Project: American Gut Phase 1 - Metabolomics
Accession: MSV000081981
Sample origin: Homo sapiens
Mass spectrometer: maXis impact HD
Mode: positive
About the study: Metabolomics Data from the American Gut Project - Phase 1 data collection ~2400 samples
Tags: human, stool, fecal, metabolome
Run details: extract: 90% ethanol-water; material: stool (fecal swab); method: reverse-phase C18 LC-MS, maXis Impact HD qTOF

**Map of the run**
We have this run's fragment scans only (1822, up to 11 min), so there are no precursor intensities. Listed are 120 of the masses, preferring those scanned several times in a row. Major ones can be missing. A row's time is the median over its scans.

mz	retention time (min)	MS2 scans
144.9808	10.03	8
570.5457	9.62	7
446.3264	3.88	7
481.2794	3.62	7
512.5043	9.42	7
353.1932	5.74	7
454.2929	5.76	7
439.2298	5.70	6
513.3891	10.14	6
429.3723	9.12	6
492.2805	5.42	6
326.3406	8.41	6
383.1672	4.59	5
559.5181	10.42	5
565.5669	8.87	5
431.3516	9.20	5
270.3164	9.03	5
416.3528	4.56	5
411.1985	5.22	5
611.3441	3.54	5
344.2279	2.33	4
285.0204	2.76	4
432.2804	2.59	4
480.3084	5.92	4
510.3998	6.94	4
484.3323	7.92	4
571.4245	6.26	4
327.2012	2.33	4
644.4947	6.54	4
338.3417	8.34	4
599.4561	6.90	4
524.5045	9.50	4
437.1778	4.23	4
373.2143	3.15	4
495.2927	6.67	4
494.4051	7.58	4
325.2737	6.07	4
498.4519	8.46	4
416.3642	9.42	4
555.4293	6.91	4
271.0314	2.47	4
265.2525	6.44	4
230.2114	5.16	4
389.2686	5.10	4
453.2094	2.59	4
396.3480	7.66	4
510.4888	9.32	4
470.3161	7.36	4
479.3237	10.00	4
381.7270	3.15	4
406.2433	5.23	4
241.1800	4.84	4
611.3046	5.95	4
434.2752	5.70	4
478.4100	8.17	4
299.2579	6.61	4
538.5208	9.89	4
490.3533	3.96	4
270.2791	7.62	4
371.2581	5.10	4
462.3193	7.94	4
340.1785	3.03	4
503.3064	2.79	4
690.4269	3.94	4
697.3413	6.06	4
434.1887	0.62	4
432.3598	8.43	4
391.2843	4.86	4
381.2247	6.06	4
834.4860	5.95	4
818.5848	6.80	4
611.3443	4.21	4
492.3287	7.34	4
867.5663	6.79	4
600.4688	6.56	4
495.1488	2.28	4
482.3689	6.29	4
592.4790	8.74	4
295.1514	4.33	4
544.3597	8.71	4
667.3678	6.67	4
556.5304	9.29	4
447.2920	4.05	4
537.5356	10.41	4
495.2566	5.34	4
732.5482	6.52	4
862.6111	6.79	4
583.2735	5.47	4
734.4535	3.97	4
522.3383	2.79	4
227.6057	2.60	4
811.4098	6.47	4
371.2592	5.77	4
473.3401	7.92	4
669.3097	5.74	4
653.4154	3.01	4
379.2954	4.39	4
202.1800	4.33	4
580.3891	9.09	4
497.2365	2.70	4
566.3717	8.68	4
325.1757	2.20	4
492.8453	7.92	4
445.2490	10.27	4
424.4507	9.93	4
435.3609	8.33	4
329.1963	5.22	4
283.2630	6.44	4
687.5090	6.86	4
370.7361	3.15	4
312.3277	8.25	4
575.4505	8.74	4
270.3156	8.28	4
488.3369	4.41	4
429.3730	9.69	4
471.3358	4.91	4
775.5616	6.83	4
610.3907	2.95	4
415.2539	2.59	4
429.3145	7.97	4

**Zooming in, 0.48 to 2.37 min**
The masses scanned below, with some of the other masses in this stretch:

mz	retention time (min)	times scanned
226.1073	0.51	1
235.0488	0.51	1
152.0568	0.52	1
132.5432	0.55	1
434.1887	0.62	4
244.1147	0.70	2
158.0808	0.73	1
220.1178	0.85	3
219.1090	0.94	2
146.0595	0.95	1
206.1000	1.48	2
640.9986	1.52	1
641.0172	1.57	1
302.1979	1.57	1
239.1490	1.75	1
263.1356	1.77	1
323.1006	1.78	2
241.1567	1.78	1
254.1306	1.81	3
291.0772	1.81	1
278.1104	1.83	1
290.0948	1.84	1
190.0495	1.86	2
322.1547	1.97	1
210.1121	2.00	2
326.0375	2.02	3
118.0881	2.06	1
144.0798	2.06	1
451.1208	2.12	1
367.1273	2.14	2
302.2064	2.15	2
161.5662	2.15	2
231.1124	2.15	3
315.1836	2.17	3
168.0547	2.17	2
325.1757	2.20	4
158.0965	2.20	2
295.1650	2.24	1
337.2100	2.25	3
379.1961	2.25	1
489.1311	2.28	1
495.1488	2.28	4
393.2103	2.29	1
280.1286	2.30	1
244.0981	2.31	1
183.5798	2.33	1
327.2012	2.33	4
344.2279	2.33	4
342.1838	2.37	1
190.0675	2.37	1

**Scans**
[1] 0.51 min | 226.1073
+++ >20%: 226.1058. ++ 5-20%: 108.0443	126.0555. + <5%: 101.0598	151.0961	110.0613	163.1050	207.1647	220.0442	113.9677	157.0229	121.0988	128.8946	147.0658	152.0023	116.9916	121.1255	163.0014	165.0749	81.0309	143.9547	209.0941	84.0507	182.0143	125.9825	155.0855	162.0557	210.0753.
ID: Likely formula C11H15NO4 ([M+H]+, ion C11H16NO4+).

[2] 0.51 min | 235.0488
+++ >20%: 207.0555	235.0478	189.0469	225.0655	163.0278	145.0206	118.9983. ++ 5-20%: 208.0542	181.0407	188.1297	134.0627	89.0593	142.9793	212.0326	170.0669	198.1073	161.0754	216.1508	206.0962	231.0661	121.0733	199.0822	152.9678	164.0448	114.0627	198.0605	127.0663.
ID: Likely metal adduct ion. A better scan would help confirm this. Estimated probability 0.88.

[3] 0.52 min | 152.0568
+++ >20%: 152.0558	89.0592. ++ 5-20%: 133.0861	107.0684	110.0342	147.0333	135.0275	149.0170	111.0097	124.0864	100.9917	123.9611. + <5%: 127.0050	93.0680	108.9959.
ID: Ion formula C5H6N5O+; adduct and structure open. A better scan would help confirm this.

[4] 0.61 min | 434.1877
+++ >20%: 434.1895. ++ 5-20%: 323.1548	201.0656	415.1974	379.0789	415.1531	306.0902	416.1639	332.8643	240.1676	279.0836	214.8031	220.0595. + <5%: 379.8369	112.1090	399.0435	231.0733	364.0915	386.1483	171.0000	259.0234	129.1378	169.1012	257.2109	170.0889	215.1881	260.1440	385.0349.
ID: Fragments with one fitting formula: 169.1012 C13H13+, 129.1378 C7H17N2+.

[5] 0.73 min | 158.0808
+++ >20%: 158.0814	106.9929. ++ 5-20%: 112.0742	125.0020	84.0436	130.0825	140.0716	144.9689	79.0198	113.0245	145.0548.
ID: Ion formula C7H12NO3+; adduct and structure open. A better scan would help confirm this.

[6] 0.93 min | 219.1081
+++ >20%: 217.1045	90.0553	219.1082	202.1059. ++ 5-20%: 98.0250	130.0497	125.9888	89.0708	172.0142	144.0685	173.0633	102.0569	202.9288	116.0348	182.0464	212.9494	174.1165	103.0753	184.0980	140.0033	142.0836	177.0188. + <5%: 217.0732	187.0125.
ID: Fragments with one fitting formula: 130.0497 C5H8NO3+, 116.0348 C4H6NO3+, 90.0553 C3H8NO2+, 89.0708 C3H9N2O+.

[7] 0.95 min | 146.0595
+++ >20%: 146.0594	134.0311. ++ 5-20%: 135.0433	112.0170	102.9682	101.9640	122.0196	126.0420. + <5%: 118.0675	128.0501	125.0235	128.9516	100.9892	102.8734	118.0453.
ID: Ion formula C9H8NO+; adduct and structure open. A better scan would help confirm this.

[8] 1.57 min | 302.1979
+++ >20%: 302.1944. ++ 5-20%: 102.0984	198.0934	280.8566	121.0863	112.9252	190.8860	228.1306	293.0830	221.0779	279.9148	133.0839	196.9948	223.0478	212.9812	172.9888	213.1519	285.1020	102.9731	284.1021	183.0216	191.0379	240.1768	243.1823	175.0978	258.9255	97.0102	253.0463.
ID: Best ion formula, uncertain: C15H28NO5+. A better scan would help confirm this.

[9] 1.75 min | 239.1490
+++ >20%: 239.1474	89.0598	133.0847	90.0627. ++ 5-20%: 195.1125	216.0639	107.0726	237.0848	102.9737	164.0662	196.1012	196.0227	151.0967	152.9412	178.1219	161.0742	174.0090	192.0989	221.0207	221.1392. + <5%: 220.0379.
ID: Tentatively pentaethylene glycol, OCCOCCOCCOCCOCCO (C10H22O6, [M+H]+). Estimated probability 0.56.
Peaks: 89.0598: C4H9O2+; 133.0847: C6H13O3+; 151.0967: C6H15O4+ loss of C4H8O2; 221.1392: C10H21O5+ loss of H2O; 239.1474: C10H23O6+ precursor
Structure candidates for C10H22O6 [M+H]+, most likely first: 0.56 pentaethylene glycol, OCCOCCOCCOCCOCCO; 0.44 none of these

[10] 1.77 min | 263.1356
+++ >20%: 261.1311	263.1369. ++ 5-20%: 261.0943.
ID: Best ion formula, uncertain: C12H20N2NaO3+. This ion alone may not settle the call.

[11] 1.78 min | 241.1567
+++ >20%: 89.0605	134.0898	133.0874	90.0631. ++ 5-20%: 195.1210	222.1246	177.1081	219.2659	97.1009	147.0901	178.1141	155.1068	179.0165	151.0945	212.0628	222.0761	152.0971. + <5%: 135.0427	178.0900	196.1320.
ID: Best ion formula, uncertain: C12H21N2O3+. Estimated probability 0.74.
Peaks: 97.1009: C7H13+; 155.1068: C9H15O2+ loss of C3H6N2O; 196.1320: C11H18NO2+ loss of CH3NO

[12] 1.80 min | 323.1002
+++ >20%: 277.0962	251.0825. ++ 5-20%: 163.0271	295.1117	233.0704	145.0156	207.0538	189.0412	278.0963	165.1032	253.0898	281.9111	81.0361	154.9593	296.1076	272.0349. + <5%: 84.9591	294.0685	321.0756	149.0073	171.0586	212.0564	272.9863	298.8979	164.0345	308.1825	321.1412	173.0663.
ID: Best ion formula, uncertain: C18H15N2O4+. A better scan would help confirm this. Estimated probability 0.68.
Peaks: 163.0271: C8H5NO3+•; 164.0345: C8H6NO3+; 207.0538: C13H7N2O+; 233.0704: C15H9N2O+ loss of C3H6O3; 251.0825: C15H11N2O2+ loss of C3H4O2; 277.0962: C17H13N2O2+ loss of CH2O2

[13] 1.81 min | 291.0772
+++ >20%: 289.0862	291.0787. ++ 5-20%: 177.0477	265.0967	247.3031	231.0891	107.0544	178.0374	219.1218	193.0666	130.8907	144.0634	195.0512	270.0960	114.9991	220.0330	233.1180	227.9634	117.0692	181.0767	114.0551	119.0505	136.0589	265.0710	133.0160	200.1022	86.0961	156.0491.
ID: Fragments with one fitting formula: 117.0692 C9H9+, 114.0551 C5H8NO2+, 86.0961 C5H12N+.

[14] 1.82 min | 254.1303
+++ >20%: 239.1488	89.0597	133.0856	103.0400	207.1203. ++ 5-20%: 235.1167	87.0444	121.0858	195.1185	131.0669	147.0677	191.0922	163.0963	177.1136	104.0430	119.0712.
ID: No annotation.

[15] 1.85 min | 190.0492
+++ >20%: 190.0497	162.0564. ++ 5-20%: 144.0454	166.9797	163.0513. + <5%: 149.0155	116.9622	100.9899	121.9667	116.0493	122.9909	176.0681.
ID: Ion formula C10H8NO3+; adduct and structure open. A better scan would help confirm this.

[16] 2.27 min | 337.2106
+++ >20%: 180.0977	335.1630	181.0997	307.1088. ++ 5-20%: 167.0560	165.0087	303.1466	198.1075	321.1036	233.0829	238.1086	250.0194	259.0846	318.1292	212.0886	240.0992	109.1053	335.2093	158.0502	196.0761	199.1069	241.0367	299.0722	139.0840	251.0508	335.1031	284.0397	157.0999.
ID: Best ion formula, uncertain: C16H30N2NaO4+. A better scan would help confirm this.

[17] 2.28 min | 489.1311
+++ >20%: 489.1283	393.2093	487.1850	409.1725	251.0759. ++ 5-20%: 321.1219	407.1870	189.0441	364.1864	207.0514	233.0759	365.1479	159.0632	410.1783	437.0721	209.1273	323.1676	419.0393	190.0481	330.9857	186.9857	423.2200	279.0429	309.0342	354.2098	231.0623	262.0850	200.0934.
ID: Mass differences fit SO3 to 409.1725.

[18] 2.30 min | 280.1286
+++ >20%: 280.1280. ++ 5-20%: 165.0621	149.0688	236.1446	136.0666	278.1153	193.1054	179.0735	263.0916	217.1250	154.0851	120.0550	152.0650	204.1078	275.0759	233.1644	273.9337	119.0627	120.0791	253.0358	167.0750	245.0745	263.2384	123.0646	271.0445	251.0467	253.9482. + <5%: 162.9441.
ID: Ion formula C13H18N3O4+; adduct and structure open. A better scan would help confirm this.

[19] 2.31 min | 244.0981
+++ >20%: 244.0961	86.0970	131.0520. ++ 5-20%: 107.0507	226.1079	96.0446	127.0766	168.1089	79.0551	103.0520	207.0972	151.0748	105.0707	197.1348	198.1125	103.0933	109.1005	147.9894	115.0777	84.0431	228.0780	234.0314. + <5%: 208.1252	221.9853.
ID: Best ion formula, uncertain: C14H14NO3+. A better scan would help confirm this.

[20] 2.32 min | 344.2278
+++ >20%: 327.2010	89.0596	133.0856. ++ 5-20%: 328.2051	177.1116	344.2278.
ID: Best structure, with high confidence: heptaethylene glycol, OCCOCCOCCOCCOCCOCCOCCO (C14H30O8, [M+NH4]+). Estimated probability 0.97. Class: Organooxygen compounds.
Peaks: 89.0596: C4H9O2+ from *CCOCCO; 133.0856: C6H13O3+ from *CCOCCOCCO; 177.1116: C8H17O4+ from *CCOCCOCCOCCO; 327.2010: C14H31O8+ loss of NH3; 344.2278: C14H34NO8+ precursor
Structure candidates for C14H30O8 [M+NH4]+, most likely first: 0.97 heptaethylene glycol, OCCOCCOCCOCCOCCOCCOCCO; 0.03 none of these

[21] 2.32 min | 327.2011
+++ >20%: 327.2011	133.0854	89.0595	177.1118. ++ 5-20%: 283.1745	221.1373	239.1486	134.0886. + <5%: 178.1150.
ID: Elutes with scan 20, and the two masses fit one molecule, C14H30O8, as [M+NH4]+ there and [M+H]+ here. That would make the ion C14H31O8+.
Peaks: 89.0595: C4H9O2+; 133.0854: C6H13O3+; 177.1118: C8H17O4+; 221.1373: C10H21O5+; 239.1486: C10H23O6+ loss of C4H8O2; 283.1745: C12H27O7+ loss of C2H4O; 327.2011: C14H31O8+ precursor

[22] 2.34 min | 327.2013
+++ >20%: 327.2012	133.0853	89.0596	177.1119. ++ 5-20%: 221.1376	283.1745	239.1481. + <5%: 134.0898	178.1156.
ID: Appears at about the same time as scan 20, and the two masses fit one molecule, C14H30O8, as [M+NH4]+ there and [M+H]+ here. The ion is then C14H31O8+.
Peaks: 89.0596: C4H9O2+; 133.0853: C6H13O3+; 177.1119: C8H17O4+; 221.1376: C10H21O5+; 239.1481: C10H23O6+ loss of C4H8O2; 283.1745: C12H27O7+ loss of C2H4O; 327.2012: C14H31O8+ precursor

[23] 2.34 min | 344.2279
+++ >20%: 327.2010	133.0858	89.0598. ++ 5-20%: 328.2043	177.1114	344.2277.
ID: Best structure, with high confidence: heptaethylene glycol, OCCOCCOCCOCCOCCOCCOCCO (C14H30O8, [M+NH4]+). Estimated probability 0.97. Class: Organooxygen compounds.
Peaks: 89.0598: C4H9O2+ from *CCOCCO; 133.0858: C6H13O3+ from *CCOCCOCCO; 177.1114: C8H17O4+ from *CCOCCOCCOCCO; 327.2010: C14H31O8+ loss of NH3; 344.2277: C14H34NO8+ precursor
Structure candidates for C14H30O8 [M+NH4]+, most likely first: 0.97 heptaethylene glycol, OCCOCCOCCOCCOCCOCCOCCO; 0.03 none of these

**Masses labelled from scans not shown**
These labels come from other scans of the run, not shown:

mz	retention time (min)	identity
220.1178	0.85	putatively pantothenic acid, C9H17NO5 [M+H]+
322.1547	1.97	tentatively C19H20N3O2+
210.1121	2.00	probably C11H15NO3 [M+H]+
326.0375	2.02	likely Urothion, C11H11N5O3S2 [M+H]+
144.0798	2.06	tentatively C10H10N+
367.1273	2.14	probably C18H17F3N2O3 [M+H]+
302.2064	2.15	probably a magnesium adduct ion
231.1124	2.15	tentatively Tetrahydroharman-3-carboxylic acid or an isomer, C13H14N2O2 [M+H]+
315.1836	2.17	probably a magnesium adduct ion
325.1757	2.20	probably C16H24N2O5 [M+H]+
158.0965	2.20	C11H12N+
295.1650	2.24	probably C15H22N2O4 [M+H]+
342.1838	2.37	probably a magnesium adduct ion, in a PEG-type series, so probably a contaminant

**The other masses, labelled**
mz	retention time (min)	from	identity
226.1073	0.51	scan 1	probably C11H15NO4 [M+H]+
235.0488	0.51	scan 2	probably a metal adduct ion
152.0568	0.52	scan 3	probably C5H6N5O+
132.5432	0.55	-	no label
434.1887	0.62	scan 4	no label
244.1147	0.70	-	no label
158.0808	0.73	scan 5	probably C7H12NO3+
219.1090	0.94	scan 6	no label
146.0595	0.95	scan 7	probably C9H8NO+
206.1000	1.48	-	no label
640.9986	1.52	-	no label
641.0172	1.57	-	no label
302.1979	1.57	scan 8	tentatively C15H28NO5+
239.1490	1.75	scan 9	tentatively pentaethylene glycol, C10H22O6 [M+H]+, usually a lab contaminant
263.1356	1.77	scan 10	tentatively C12H20N2NaO3+
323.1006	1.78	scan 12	tentatively C18H15N2O4+
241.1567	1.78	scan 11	tentatively C12H21N2O3+
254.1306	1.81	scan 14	no label
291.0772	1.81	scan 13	no label
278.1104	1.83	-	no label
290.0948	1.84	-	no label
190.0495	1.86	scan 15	probably C10H8NO3+
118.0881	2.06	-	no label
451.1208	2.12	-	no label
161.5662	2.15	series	likely a PEG-type polymer or detergent, in a series with steps of C2H4O
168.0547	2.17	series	likely a PEG-type polymer or detergent, in a series with steps of C2H4O
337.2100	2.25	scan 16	tentatively C16H30N2NaO4+
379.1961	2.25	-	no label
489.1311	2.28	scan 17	no label
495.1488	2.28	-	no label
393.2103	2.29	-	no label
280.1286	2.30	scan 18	probably C13H18N3O4+
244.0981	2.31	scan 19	tentatively C14H14NO3+
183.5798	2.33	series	likely a PEG-type polymer or detergent, in a series with steps of C2H4O
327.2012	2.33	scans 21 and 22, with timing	probably [M+H]+ of the molecule that gives 344.2279 (heptaethylene glycol), usually a lab contaminant
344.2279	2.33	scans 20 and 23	heptaethylene glycol, C14H30O8 [M+NH4]+, usually a lab contaminant
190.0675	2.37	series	likely a PEG-type polymer or detergent, in a series with steps of C2H4O

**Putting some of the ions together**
- At 2.33 min, 2 masses probably come from one molecule, heptaethylene glycol (C14H30O8), usually a lab contaminant: 344.2279 [M+NH4]+ and 327.2012 [M+H]+.